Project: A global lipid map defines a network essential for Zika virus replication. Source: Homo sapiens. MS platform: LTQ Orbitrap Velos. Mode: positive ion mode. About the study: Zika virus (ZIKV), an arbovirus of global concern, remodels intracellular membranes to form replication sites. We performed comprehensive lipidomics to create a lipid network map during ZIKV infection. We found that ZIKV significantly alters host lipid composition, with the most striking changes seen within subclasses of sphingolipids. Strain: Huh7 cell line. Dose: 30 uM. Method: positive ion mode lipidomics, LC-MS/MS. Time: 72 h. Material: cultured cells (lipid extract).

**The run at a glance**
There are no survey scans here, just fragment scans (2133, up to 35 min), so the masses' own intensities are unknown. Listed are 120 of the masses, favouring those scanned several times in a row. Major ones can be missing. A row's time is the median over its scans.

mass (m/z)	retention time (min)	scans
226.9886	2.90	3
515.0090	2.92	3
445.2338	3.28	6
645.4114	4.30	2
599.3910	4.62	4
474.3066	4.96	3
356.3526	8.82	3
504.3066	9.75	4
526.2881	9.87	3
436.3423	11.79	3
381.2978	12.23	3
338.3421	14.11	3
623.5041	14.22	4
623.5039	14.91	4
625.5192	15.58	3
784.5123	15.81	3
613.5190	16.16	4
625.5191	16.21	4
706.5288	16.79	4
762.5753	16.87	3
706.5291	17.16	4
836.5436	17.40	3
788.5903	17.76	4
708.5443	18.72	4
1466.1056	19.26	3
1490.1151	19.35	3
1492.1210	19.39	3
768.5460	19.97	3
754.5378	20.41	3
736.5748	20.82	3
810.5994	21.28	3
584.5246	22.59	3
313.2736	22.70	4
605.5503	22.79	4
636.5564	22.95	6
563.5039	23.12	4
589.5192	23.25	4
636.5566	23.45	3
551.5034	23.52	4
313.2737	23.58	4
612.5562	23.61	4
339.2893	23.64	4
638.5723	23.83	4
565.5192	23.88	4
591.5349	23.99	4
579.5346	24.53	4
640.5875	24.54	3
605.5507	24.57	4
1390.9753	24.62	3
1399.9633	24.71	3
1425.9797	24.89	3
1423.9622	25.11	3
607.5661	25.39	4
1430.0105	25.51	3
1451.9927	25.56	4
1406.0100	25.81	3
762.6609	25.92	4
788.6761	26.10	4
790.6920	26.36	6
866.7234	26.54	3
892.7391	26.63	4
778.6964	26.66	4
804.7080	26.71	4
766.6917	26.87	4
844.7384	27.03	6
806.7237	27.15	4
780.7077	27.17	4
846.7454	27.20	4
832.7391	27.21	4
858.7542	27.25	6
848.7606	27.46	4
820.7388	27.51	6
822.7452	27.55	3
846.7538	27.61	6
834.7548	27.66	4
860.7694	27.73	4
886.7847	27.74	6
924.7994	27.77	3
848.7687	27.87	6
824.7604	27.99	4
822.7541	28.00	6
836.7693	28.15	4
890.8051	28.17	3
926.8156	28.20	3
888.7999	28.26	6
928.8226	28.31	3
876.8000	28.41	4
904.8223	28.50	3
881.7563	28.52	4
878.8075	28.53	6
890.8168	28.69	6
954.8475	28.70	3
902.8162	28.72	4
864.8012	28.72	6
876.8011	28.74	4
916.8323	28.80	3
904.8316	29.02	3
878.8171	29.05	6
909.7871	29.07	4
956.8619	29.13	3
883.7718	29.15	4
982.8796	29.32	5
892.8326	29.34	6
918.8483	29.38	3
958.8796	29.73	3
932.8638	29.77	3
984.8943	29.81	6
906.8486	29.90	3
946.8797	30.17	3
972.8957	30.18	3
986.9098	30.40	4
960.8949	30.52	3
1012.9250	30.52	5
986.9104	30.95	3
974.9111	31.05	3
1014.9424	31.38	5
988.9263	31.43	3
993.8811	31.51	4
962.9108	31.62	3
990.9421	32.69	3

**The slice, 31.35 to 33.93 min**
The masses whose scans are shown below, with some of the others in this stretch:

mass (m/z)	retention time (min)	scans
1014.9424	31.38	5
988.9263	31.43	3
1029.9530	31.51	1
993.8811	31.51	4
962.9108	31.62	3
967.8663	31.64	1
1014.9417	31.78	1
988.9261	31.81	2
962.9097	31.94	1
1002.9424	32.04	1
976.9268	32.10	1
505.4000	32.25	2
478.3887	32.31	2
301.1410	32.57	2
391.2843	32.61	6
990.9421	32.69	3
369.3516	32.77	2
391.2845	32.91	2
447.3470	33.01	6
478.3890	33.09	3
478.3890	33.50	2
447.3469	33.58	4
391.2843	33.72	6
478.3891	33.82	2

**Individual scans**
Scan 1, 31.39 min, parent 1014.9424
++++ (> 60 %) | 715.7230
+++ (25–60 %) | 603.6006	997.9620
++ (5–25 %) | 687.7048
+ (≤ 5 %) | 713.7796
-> Tentative composition C65H124NO6+. This scan alone may not settle the call.
Peak assignments: m/z 687.7048 C47H91O2+

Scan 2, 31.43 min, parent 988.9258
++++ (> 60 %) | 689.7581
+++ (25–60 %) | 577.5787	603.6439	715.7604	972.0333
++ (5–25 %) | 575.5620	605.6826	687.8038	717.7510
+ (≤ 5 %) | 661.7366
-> Tentative composition C63H122NO6+. Likely class: Glycerolipids.
Peak assignments: m/z 717.7510 C49H97O2+; m/z 689.7581 C48H97O+; m/z 603.6439 C42H83O+

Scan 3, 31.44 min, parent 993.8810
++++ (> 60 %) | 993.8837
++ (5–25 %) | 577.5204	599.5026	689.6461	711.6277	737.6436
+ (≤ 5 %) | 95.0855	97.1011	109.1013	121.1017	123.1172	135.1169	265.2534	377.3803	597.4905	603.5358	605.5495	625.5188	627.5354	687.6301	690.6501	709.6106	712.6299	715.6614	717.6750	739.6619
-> Likely formula C63H118O6 ([M+Na]+, ion C63H118NaO6+). Likely class: Glycerolipids.
Peak assignments: m/z 993.8837 precursor; m/z 737.6436 C47H86NaO4+; m/z 709.6106 C45H82NaO4+; m/z 625.5188 C39H70NaO4+; m/z 377.3803 C26H49O+; m/z 265.2534 C18H33O+; m/z 135.1169 C10H15+; m/z 123.1172 C9H15+; m/z 121.1017 C9H13+; m/z 109.1013 C8H13+; m/z 97.1011 C7H13+; m/z 95.0855 C7H11+

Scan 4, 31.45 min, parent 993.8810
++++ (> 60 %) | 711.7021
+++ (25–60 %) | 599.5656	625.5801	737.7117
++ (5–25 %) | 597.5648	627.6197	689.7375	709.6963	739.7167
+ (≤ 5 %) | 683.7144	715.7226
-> Likely formula C63H118O6 ([M+Na]+, ion C63H118NaO6+). Likely class: Glycerolipids. This scan alone may not settle the call.
Peak assignments: m/z 625.5801 C39H77O5+

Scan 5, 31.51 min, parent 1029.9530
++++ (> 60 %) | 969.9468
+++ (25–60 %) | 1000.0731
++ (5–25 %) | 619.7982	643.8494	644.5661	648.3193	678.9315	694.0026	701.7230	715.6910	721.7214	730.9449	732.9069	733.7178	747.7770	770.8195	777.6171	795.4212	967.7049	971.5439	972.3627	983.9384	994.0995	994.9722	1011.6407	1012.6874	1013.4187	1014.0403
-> Tentative composition C65H125N2O6+. Another ion of the same compound would help confirm this.

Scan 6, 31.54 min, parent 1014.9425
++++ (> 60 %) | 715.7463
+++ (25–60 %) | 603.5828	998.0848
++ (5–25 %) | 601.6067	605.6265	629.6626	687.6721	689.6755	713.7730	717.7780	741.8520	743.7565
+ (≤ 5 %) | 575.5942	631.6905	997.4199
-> Tentative composition C65H124NO6+.

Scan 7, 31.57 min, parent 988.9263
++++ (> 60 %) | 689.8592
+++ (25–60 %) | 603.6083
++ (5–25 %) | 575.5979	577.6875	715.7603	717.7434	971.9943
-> Elutes with scan 3, and together they fit one molecule, C63H118O6, as [M+Na]+ there and [M+NH4]+ here. That would make the ion C63H122NO6+.

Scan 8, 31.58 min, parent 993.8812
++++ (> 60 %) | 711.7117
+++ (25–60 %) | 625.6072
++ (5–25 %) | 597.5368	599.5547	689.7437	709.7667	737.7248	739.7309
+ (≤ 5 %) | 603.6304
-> Composition C63H118NaO6+; not identified further. This scan alone may not settle the call.

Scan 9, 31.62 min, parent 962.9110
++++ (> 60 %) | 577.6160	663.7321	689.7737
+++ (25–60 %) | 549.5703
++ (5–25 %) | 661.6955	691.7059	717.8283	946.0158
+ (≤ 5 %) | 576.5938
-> Tentative composition C61H120NO6+.

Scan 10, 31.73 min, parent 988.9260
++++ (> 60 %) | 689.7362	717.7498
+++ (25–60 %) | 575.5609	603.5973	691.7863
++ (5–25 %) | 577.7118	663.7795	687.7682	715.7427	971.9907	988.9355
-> Tentative composition C63H122NO6+.

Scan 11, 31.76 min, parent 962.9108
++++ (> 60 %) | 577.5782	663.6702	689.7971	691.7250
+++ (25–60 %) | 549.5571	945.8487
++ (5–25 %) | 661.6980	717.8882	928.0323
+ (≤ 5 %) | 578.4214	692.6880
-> Tentative composition C61H120NO6+.

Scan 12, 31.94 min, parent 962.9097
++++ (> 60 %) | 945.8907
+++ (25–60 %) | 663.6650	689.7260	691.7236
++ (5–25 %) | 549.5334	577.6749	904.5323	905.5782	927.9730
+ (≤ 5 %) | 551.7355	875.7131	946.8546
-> Composition C61H120NO6+; not identified further. Likely class: Glycerolipids.
Peak assignments: m/z 945.8907 C61H117O6+ (loss of NH3); m/z 663.6650 C44H87O3+

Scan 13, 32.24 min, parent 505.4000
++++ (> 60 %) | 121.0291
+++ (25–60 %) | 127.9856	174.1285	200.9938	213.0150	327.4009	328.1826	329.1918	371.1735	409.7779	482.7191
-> Tentative composition C30H53N2O4+.

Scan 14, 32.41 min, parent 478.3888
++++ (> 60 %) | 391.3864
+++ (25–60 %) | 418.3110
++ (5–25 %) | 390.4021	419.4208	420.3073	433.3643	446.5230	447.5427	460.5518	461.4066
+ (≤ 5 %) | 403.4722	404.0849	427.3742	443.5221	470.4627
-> Tentative composition C29H52NO4+. This scan alone may not settle the call. Much of the strong signal is not assigned to this ion.

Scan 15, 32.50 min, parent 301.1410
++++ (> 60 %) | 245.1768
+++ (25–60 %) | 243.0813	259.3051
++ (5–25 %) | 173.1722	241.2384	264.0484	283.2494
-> Tentative composition C16H22NaO4+. This scan alone may not settle the call. Much of the strong signal is not assigned to this ion.

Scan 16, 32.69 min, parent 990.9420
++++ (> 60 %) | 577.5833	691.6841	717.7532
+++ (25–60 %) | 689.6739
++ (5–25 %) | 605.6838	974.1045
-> Tentative composition C63H124NO6+.
Peak assignments: m/z 717.7532 C49H97O2+

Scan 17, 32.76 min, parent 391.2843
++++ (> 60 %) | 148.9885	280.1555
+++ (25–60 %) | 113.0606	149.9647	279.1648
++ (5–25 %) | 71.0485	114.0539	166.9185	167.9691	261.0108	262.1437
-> Tentative composition C24H39O4+. Much of the strong signal is not assigned to this ion.

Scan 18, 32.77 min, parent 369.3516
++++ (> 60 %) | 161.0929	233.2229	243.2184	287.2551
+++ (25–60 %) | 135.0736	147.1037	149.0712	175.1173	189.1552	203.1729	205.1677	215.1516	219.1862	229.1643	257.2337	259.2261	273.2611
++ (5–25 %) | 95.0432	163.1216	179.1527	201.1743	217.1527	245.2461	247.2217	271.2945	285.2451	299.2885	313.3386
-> Composition C27H45+; not identified further. This scan alone may not settle the call. Much of the strong signal is not assigned to this ion.

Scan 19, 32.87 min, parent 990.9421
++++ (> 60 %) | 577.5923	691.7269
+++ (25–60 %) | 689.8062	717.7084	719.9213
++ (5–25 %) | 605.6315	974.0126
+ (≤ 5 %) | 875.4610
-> Tentative composition C63H124NO6+.

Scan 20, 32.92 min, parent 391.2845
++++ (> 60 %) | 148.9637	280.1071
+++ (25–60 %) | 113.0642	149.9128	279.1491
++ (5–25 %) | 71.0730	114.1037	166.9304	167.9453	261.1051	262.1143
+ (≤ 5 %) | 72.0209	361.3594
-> Tentative composition C24H39O4+. This scan alone may not settle the call. Much of the strong signal is not assigned to this ion.

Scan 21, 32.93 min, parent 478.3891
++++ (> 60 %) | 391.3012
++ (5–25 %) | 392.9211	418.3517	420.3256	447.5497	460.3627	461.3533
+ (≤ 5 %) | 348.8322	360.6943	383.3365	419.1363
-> Tentative composition C29H52NO4+. This scan alone may not settle the call. Much of the strong signal is not assigned to this ion.

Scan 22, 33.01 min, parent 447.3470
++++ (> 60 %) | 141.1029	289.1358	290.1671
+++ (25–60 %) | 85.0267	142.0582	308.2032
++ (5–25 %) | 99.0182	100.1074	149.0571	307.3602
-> Tentative composition C28H47O4+. This scan alone may not settle the call. Much of the strong signal is not assigned to this ion.

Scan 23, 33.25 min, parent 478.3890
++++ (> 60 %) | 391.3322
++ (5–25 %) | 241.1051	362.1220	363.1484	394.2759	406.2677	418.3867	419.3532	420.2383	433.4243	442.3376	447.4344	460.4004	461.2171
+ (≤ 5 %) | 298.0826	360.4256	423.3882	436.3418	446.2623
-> Tentative composition C29H52NO4+.

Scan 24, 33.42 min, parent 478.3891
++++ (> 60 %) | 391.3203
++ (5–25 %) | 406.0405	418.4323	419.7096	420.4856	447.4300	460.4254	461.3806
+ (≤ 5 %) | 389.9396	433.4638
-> Tentative composition C29H52NO4+.
Peak assignments: m/z 391.3203 C25H43O3+ (loss of C4H9NO)

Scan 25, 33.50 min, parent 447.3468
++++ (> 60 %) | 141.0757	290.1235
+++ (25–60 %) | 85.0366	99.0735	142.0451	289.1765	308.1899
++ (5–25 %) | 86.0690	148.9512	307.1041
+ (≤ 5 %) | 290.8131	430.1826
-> Tentative composition C28H47O4+. This scan alone may not settle the call. Much of the strong signal is not assigned to this ion.

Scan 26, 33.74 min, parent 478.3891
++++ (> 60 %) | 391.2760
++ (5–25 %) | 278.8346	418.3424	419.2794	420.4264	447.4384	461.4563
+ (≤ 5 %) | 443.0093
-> Tentative composition C29H52NO4+. This scan alone may not settle the call. Much of the strong signal is not assigned to this ion.

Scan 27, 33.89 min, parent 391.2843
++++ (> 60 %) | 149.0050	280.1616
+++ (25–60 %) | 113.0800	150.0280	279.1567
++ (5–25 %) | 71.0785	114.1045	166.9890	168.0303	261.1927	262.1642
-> Tentative composition C24H39O4+. Much of the strong signal is not assigned to this ion.

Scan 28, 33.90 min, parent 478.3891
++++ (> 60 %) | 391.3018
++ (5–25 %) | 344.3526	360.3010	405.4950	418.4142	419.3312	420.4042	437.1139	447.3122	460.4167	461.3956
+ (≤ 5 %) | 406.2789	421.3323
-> Tentative composition C29H52NO4+. Much of the strong signal is not assigned to this ion.

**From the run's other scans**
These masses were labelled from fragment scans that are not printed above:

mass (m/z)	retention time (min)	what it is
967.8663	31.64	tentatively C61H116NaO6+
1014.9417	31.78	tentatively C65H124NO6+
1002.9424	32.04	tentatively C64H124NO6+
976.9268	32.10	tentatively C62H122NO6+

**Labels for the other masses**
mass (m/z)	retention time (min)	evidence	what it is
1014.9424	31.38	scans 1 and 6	tentatively C65H124NO6+
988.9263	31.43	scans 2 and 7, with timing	probably [M+NH4]+ of the molecule that gives 993.8811 (C63H118O6)
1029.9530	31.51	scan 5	tentatively C65H125N2O6+
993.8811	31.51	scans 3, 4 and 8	probably C63H118O6 [M+Na]+
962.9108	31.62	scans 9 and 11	tentatively C61H120NO6+
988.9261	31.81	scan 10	tentatively C63H122NO6+
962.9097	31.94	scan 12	C61H120NO6+
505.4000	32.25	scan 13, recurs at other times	tentatively C30H53N2O4+ (perhaps background, or a peak's tail)
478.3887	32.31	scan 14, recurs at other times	tentatively C29H52NO4+ (the spectrum may be mixed) (perhaps background, or a peak's tail)
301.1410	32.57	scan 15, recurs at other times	tentatively C16H22NaO4+ (the spectrum may be mixed) (perhaps background, or a peak's tail)
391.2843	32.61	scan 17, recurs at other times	tentatively C24H39O4+ (the spectrum may be mixed) (perhaps background, or a peak's tail)
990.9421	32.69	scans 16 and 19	tentatively C63H124NO6+
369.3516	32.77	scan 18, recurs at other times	probably C27H45+ (the spectrum may be mixed) (perhaps background, or a peak's tail)
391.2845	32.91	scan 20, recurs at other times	tentatively C24H39O4+ (the spectrum may be mixed) (perhaps background, or a peak's tail)
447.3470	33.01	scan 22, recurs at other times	tentatively C28H47O4+ (the spectrum may be mixed) (perhaps background, or a peak's tail)
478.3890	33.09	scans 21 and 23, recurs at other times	tentatively C29H52NO4+ (the spectrum may be mixed) (perhaps background, or a peak's tail)
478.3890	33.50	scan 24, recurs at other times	tentatively C29H52NO4+ (perhaps background, or a peak's tail)
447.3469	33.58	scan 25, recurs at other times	tentatively C28H47O4+ (the spectrum may be mixed) (perhaps background, or a peak's tail)
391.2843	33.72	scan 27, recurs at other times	tentatively C24H39O4+ (the spectrum may be mixed) (perhaps background, or a peak's tail)
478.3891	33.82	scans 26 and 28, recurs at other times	tentatively C29H52NO4+ (the spectrum may be mixed) (perhaps background, or a peak's tail)

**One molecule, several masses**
- At 31.51 min, 2 masses probably come from one molecule, C63H118O6: 993.8811 [M+Na]+ and 988.9263 [M+NH4]+.